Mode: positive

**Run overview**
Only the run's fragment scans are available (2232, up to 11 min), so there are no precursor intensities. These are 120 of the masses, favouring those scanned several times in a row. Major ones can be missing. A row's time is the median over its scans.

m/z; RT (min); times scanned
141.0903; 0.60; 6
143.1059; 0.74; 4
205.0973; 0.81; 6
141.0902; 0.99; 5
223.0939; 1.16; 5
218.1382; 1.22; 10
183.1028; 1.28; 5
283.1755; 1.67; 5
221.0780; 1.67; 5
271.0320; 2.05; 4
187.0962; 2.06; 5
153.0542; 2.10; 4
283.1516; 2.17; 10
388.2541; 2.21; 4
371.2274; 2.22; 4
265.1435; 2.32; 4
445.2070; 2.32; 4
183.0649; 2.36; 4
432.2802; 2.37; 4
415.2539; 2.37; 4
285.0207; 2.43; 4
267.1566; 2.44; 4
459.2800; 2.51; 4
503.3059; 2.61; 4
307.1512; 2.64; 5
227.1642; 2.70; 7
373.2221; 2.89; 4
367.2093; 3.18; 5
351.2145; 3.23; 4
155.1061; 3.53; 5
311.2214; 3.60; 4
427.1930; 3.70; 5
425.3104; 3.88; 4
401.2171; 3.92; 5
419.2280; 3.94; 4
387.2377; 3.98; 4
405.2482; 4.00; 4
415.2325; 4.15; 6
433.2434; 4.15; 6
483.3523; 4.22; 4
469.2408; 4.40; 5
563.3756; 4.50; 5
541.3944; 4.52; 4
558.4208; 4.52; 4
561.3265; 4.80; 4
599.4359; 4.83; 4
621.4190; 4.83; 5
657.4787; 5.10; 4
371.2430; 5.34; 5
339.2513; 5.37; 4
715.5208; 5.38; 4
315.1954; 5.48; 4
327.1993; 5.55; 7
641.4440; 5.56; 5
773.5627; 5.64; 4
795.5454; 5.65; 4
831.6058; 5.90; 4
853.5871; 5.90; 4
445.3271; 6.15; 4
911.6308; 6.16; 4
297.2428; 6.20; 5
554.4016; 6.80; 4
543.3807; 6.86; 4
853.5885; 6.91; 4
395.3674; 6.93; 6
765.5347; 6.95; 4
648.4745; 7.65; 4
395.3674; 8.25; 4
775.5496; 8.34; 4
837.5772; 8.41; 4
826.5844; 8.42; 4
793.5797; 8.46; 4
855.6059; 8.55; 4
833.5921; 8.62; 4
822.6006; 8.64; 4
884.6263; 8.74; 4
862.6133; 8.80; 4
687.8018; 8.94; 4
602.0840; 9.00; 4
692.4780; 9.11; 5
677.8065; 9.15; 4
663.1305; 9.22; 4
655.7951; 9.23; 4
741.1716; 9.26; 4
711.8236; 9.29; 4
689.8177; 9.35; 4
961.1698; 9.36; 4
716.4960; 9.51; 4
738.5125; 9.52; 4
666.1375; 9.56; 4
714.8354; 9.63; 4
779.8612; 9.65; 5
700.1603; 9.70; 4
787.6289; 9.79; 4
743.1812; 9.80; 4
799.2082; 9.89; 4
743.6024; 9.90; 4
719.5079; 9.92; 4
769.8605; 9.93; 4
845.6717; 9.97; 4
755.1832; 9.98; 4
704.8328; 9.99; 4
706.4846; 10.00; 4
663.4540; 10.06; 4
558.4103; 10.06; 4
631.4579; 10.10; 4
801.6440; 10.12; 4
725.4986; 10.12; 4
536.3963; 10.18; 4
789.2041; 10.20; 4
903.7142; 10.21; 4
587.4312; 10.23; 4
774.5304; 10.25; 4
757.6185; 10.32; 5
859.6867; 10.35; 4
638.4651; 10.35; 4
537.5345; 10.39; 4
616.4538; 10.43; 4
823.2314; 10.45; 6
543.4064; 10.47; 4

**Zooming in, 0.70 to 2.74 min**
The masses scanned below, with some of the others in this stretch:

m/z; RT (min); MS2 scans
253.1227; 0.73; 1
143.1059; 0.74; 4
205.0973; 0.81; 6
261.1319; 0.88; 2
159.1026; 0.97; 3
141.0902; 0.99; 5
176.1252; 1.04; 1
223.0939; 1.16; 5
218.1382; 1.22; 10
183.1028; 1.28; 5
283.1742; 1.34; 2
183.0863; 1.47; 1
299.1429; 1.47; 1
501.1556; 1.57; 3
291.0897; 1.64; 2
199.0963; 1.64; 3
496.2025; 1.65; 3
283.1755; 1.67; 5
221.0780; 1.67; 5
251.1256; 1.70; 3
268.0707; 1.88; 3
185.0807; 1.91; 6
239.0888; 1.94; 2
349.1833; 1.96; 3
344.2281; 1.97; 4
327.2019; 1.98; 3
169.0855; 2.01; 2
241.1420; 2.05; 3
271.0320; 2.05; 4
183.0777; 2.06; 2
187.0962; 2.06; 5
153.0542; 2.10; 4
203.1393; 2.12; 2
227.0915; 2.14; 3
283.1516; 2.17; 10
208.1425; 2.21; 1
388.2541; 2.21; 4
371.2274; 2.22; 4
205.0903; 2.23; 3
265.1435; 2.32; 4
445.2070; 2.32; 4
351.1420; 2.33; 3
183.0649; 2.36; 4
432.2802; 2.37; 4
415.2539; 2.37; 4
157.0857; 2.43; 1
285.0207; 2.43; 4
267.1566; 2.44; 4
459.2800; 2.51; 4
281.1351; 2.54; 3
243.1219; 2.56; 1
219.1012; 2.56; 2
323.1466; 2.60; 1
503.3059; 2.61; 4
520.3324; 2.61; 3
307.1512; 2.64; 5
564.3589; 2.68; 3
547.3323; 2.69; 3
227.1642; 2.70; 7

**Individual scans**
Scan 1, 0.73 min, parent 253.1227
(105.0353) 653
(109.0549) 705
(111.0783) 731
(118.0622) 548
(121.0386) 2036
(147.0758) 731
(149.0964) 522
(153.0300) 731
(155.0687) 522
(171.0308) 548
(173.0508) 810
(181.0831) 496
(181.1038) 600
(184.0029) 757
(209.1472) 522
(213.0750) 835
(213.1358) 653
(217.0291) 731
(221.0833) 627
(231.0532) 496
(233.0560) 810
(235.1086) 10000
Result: Low-mass fragments fit 147.0758 C5H11N2O3+. No formula scored well. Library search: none.

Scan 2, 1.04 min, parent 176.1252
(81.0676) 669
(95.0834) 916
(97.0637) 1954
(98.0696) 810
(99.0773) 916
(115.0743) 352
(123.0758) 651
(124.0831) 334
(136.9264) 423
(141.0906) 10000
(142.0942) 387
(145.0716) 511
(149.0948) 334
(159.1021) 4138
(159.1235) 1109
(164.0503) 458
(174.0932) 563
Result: Low-mass fragments fit 159.1235 C6H15N4O+. No formula scored well. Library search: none.

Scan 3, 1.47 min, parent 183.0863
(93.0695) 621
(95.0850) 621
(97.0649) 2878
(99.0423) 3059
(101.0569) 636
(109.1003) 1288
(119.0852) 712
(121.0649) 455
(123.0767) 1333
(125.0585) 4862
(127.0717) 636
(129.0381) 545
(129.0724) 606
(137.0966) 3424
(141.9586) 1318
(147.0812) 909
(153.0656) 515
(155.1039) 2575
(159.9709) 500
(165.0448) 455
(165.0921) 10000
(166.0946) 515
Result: Low-mass fragments fit 153.0656 C7H9N2O2+, 109.1003 C8H13+. No formula scored well. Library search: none.

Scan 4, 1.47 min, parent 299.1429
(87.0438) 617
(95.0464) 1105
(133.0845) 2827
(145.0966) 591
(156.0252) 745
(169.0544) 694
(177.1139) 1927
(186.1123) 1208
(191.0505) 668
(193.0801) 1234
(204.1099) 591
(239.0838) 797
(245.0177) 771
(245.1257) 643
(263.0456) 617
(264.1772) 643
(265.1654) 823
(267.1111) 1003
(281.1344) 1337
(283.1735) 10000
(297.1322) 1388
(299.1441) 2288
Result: Low-mass fragments fit 145.0966 C6H13N2O2+, 87.0438 C4H7O2+. No formula scored well. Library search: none.

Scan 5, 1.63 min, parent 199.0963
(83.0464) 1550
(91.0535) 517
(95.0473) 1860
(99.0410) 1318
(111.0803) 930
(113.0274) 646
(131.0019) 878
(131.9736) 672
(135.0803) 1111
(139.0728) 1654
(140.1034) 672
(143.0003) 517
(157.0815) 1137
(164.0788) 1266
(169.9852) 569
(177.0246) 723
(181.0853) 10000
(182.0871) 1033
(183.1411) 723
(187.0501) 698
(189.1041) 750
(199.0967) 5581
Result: The ion is C10H15O4+.
Possible structures for C10H14O4 [M+H]+ (probability): Cephalosporolide F, CC1CCC2(CC3OC(=O)CC3O2)O1 (14%) | spiro[3,6-dioxabicyclo[3.2.1]octane-2,2'-oxane]-7-one, O=C1OC2COC3(CCCCO3)C1C2 (5%) | 8-methyl-1,7-dioxaspiro[5.5]undecane-2,5-dione, CC1CCCC2(OC(=O)CCC2=O)O1 (4%) | not listed (77%)

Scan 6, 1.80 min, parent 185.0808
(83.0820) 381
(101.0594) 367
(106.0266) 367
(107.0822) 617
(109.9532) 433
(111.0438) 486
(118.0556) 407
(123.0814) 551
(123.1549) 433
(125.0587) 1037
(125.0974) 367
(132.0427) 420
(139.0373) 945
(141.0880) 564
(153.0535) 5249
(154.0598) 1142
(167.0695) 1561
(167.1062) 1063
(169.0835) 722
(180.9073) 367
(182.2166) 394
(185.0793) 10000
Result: Fragments: 167.0695 C9H11O3+, 153.0535 C8H9O3+. The ion is C9H13O4+. May be an in-source fragment.

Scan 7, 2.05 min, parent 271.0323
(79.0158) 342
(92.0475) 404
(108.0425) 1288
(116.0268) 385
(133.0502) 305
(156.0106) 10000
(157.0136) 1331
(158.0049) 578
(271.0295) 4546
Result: Formula C9H10N4O2S2, ion [M+H]+. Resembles sulfamethizole (Cc1nnc(NS(=O)(=O)c2ccc(N)cc2)s1) but not peak for peak; possibly an isomer.

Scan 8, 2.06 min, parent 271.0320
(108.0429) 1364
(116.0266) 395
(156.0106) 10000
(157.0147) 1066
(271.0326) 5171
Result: Fragment formulas: 156.0106 C6H6NO2S+, 116.0266 C3H6N3S+. Putatively sulfamethizole (C9H10N4O2S2, [M+H]+): c1cc(S(=O)(=O)Nc2nnc(C)s2)ccc1N A positional isomer or stereoisomer could give the same spectrum.

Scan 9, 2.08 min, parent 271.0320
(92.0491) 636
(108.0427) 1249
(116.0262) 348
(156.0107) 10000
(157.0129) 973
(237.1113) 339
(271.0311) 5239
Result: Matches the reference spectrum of sulfamethizole. Formula C9H10N4O2S2, ion [M+H]+, structure Cc1nnc(NS(=O)(=O)c2ccc(N)cc2)s1.

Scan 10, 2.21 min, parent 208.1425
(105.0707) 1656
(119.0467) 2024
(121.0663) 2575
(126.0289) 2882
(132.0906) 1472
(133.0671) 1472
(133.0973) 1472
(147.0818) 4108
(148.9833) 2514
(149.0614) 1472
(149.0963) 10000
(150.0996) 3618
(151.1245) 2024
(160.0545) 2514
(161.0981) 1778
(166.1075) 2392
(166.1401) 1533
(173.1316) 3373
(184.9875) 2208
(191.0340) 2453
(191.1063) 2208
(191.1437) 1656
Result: Low-mass fragments fit 133.0973 C5H13N2O2+. No formula scored well. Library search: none.

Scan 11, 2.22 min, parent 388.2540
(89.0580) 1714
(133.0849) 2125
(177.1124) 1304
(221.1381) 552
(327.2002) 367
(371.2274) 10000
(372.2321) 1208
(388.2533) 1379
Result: Assigned ions: 371.2274 C16H35O9+, 133.0849 C6H13O3+. C16H34O9, seen as [M+NH4]+; assigned to Octaethylene glycol, OCCOCCOCCOCCOCCOCCOCCOCCO.
Possible structures for C16H34O9 [M+NH4]+ (probability): Octaethylene glycol, OCCOCCOCCOCCOCCOCCOCCOCCO (90%) | not listed (10%)

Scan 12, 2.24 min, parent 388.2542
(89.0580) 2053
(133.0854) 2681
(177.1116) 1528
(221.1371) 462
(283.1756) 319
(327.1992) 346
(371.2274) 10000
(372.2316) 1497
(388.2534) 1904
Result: Peaks explained: 371.2274 C16H35O9+, 177.1116 C8H17O4+, 133.0854 C6H13O3+. C16H34O9, seen as [M+NH4]+; assigned to Octaethylene glycol, OCCOCCOCCOCCOCCOCCOCCOCCO.
Possible structures for C16H34O9 [M+NH4]+ (probability): Octaethylene glycol, OCCOCCOCCOCCOCCOCCOCCOCCO (91%) | not listed (9%)

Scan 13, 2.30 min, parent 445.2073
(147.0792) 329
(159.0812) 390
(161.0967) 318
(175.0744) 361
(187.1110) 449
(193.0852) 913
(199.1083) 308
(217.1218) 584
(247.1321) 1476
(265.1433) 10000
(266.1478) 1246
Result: [M+H]+ of C21H32O10; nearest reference CC(C=CC1(O)C2(C)COC1(C)CC(OC1OC(CO)C(O)C(O)C1O)C2)=CC(=O)O, or a close isomer.

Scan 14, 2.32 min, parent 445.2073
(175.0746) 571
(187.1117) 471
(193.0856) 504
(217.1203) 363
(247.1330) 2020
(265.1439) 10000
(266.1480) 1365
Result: [M+H]+ of C21H32O10; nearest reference CC(C=CC1(O)C2(C)COC1(C)CC(OC1OC(CO)C(O)C(O)C1O)C2)=CC(=O)O, or a close isomer.

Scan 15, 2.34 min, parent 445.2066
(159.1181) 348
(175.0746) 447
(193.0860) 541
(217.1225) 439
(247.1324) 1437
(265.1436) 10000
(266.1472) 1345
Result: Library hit: CC(C=CC1(O)C2(C)COC1(C)CC(OC1OC(CO)C(O)C(O)C1O)C2)=CC(=O)O; C21H32O10; [M+H]+. Stereochemistry is not determined.

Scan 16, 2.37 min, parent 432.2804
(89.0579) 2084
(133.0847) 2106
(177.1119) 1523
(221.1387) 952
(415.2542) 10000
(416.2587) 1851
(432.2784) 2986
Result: The ion is C18H42NO10+. Another ion of the same compound would help confirm this.

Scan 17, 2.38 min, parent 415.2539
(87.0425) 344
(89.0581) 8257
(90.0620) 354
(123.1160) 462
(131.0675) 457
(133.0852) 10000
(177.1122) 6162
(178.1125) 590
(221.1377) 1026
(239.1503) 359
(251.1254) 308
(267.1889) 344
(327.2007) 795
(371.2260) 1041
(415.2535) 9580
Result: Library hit: Nonaethylene glycol; C18H38O10; [M+H]+; OCCOCCOCCOCCOCCOCCOCCOCCOCCO.

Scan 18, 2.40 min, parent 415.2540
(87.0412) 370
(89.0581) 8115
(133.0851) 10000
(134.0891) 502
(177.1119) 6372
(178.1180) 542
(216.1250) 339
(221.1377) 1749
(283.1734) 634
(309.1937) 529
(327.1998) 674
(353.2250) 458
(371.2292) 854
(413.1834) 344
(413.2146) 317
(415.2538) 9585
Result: [M+H]+, C18H38O10, OCCOCCOCCOCCOCCOCCOCCOCCOCCO, Nonaethylene glycol [level 2]

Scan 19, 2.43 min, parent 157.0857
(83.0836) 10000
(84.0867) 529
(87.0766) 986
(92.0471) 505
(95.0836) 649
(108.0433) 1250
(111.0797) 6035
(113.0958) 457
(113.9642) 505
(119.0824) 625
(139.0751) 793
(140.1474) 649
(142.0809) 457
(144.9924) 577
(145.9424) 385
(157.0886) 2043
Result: Precursor loses CH2O2 to 111.0797. The ion is C8H13O3+. A better scan would help confirm this. Much of the strong signal is not assigned to this ion.

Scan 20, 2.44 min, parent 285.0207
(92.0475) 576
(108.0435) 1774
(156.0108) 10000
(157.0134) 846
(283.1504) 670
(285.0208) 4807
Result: Fragment formulas: 156.0108 C6H6NO2S+, 108.0435 C6H6NO+. C10H9ClN4O2S, seen as [M+H]+; assigned to Sulfachloropyridazine, Nc1ccc(S(=O)(=O)Nc2ccc(Cl)nn2)cc1.
Possible structures for C10H9ClN4O2S [M+H]+ (probability): Sulfachloropyridazine, Nc1ccc(S(=O)(=O)Nc2ccc(Cl)nn2)cc1 (90%) | Sulfaclozine, Nc1ccc(S(=O)(=O)Nc2cncc(Cl)n2)cc1 (4%) | not listed (6%)

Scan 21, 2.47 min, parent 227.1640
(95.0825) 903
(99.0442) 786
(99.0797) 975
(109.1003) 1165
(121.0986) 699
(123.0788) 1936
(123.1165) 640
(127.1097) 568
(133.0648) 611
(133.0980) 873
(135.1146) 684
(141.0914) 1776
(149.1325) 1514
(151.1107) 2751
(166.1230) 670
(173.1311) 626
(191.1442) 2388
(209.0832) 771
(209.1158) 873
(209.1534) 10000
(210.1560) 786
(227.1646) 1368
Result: The ion is C13H23O3+.

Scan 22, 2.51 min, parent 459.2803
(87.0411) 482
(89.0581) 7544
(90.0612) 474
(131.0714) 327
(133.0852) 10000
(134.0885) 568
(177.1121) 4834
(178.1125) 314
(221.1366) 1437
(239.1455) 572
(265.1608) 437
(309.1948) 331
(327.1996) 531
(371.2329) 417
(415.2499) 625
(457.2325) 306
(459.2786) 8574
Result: [M+H]+, C20H42O11, OCCOCCOCCOCCOCCOCCOCCOCCOCCOCCO, decaethylene glycol [level 2] A positional isomer or stereoisomer could give the same spectrum.

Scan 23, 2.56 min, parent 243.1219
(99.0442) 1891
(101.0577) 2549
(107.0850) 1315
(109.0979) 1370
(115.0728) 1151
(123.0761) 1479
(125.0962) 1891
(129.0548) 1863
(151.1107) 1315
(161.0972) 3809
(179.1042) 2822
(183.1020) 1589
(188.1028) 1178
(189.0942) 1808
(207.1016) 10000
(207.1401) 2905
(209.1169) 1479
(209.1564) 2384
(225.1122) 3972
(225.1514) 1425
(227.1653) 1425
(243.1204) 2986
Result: Ion formula probably C12H19O5+.

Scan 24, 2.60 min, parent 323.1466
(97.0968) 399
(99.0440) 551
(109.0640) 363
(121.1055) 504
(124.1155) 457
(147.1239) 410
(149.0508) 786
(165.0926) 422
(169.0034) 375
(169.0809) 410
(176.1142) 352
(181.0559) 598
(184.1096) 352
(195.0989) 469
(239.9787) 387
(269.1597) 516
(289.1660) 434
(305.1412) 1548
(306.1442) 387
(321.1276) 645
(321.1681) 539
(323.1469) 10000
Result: Fragments: 195.0989 C9H16NaO3+, 109.0640 C7H9O+, 99.0440 C5H7O2+. Ion formula probably C15H24NaO6+.

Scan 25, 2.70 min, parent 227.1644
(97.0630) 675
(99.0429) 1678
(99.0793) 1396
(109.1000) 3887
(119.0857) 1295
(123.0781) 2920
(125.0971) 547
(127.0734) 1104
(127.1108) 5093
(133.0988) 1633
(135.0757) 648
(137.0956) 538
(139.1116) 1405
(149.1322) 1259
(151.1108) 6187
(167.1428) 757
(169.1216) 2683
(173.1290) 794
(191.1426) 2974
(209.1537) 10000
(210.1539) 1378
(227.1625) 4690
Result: Fragment formulas: 209.1537 C13H21O2+, 191.1426 C13H19O+, 169.1216 C10H17O2+, 151.1108 C10H15O+, 127.1108 C8H15O+, 109.1000 C8H13+. Ion C13H23O3+, likely [M+H]+ of C13H22O3; structure open.

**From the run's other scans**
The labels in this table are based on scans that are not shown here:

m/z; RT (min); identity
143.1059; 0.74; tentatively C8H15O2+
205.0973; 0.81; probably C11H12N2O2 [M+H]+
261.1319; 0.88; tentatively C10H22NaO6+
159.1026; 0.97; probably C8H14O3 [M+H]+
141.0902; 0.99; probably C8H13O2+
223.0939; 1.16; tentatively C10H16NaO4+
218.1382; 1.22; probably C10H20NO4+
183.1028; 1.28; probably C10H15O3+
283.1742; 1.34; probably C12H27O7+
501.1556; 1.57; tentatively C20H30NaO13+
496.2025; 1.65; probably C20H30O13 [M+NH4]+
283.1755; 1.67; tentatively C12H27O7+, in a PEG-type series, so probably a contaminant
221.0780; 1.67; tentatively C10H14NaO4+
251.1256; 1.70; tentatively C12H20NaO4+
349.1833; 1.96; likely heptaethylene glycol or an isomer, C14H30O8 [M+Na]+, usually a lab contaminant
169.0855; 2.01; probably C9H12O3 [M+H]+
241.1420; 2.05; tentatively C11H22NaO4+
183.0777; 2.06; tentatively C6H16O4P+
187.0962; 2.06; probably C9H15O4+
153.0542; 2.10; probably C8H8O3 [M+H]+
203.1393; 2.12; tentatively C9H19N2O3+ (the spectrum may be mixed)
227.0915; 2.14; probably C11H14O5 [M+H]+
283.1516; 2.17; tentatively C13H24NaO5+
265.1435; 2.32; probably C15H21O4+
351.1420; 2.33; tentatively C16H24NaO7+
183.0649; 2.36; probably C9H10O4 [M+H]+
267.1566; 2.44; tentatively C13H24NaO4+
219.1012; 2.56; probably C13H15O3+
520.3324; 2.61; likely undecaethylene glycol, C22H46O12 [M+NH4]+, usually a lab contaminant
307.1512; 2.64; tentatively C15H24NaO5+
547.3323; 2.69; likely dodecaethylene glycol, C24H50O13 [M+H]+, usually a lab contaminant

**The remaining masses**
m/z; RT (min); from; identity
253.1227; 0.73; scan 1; not assigned
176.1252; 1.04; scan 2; not assigned
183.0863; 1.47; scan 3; not assigned
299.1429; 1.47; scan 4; not assigned
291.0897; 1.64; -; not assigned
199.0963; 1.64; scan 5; C10H15O4+
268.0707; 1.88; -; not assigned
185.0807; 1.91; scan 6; C9H13O4+
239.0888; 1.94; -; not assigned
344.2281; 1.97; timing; probably [M+NH4]+ of the molecule that gives 349.1833 (likely heptaethylene glycol or an isomer), usually a lab contaminant
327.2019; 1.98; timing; probably [M+H]+ of the molecule that gives 349.1833 (likely heptaethylene glycol or an isomer), usually a lab contaminant
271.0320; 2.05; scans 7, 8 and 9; putatively sulfamethizole, C9H10N4O2S2 [M+H]+, often an added standard
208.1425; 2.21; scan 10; not assigned
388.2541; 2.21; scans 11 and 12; Octaethylene glycol, C16H34O9 [M+NH4]+, usually a lab contaminant
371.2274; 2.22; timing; probably [M+H]+ of the molecule that gives 388.2541 (Octaethylene glycol), usually a lab contaminant
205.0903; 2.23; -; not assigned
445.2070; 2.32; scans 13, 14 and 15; putatively CC(C=CC1(O)C2(C)COC1(C)CC(OC1OC(CO)C(O)C(O)C1O)C2)=CC(=O)O or an isomer, C21H32O10 [M+H]+
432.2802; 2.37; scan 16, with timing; probably [M+NH4]+ of the molecule that gives 415.2539 (putatively Nonaethylene glycol), usually a lab contaminant
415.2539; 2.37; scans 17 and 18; putatively Nonaethylene glycol, C18H38O10 [M+H]+, usually a lab contaminant
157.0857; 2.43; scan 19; probably C8H13O3+ (the spectrum may be mixed)
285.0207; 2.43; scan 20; Sulfachloropyridazine, C10H9ClN4O2S [M+H]+, often an added standard
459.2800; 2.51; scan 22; putatively decaethylene glycol, C20H42O11 [M+H]+, usually a lab contaminant
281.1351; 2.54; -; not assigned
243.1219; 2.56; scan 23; tentatively C12H19O5+
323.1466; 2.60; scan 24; tentatively C15H24NaO6+
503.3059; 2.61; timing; probably [M+H]+ of the molecule that gives 520.3324 (likely undecaethylene glycol), usually a lab contaminant
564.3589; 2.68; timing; probably [M+NH4]+ of the molecule that gives 547.3323 (likely dodecaethylene glycol), usually a lab contaminant
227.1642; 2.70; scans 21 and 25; probably C13H22O3 [M+H]+

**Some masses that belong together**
- At 1.96 min, 3 masses probably come from one molecule, likely heptaethylene glycol or an isomer (C14H30O8), usually a lab contaminant: 349.1833 [M+Na]+, 327.2019 [M+H]+ and 344.2281 [M+NH4]+.
- At 2.21 min, 2 masses probably come from one molecule, Octaethylene glycol (C16H34O9), usually a lab contaminant: 388.2541 [M+NH4]+ and 371.2274 [M+H]+.
- At 2.37 min, 2 masses probably come from one molecule, putatively Nonaethylene glycol (C18H38O10), usually a lab contaminant: 415.2539 [M+H]+ and 432.2802 [M+NH4]+.
- At 2.61 min, 2 masses probably come from one molecule, likely undecaethylene glycol (C22H46O12), usually a lab contaminant: 520.3324 [M+NH4]+ and 503.3059 [M+H]+.
- At 2.69 min, 2 masses probably come from one molecule, likely dodecaethylene glycol (C24H50O13), usually a lab contaminant: 547.3323 [M+H]+ and 564.3589 [M+NH4]+.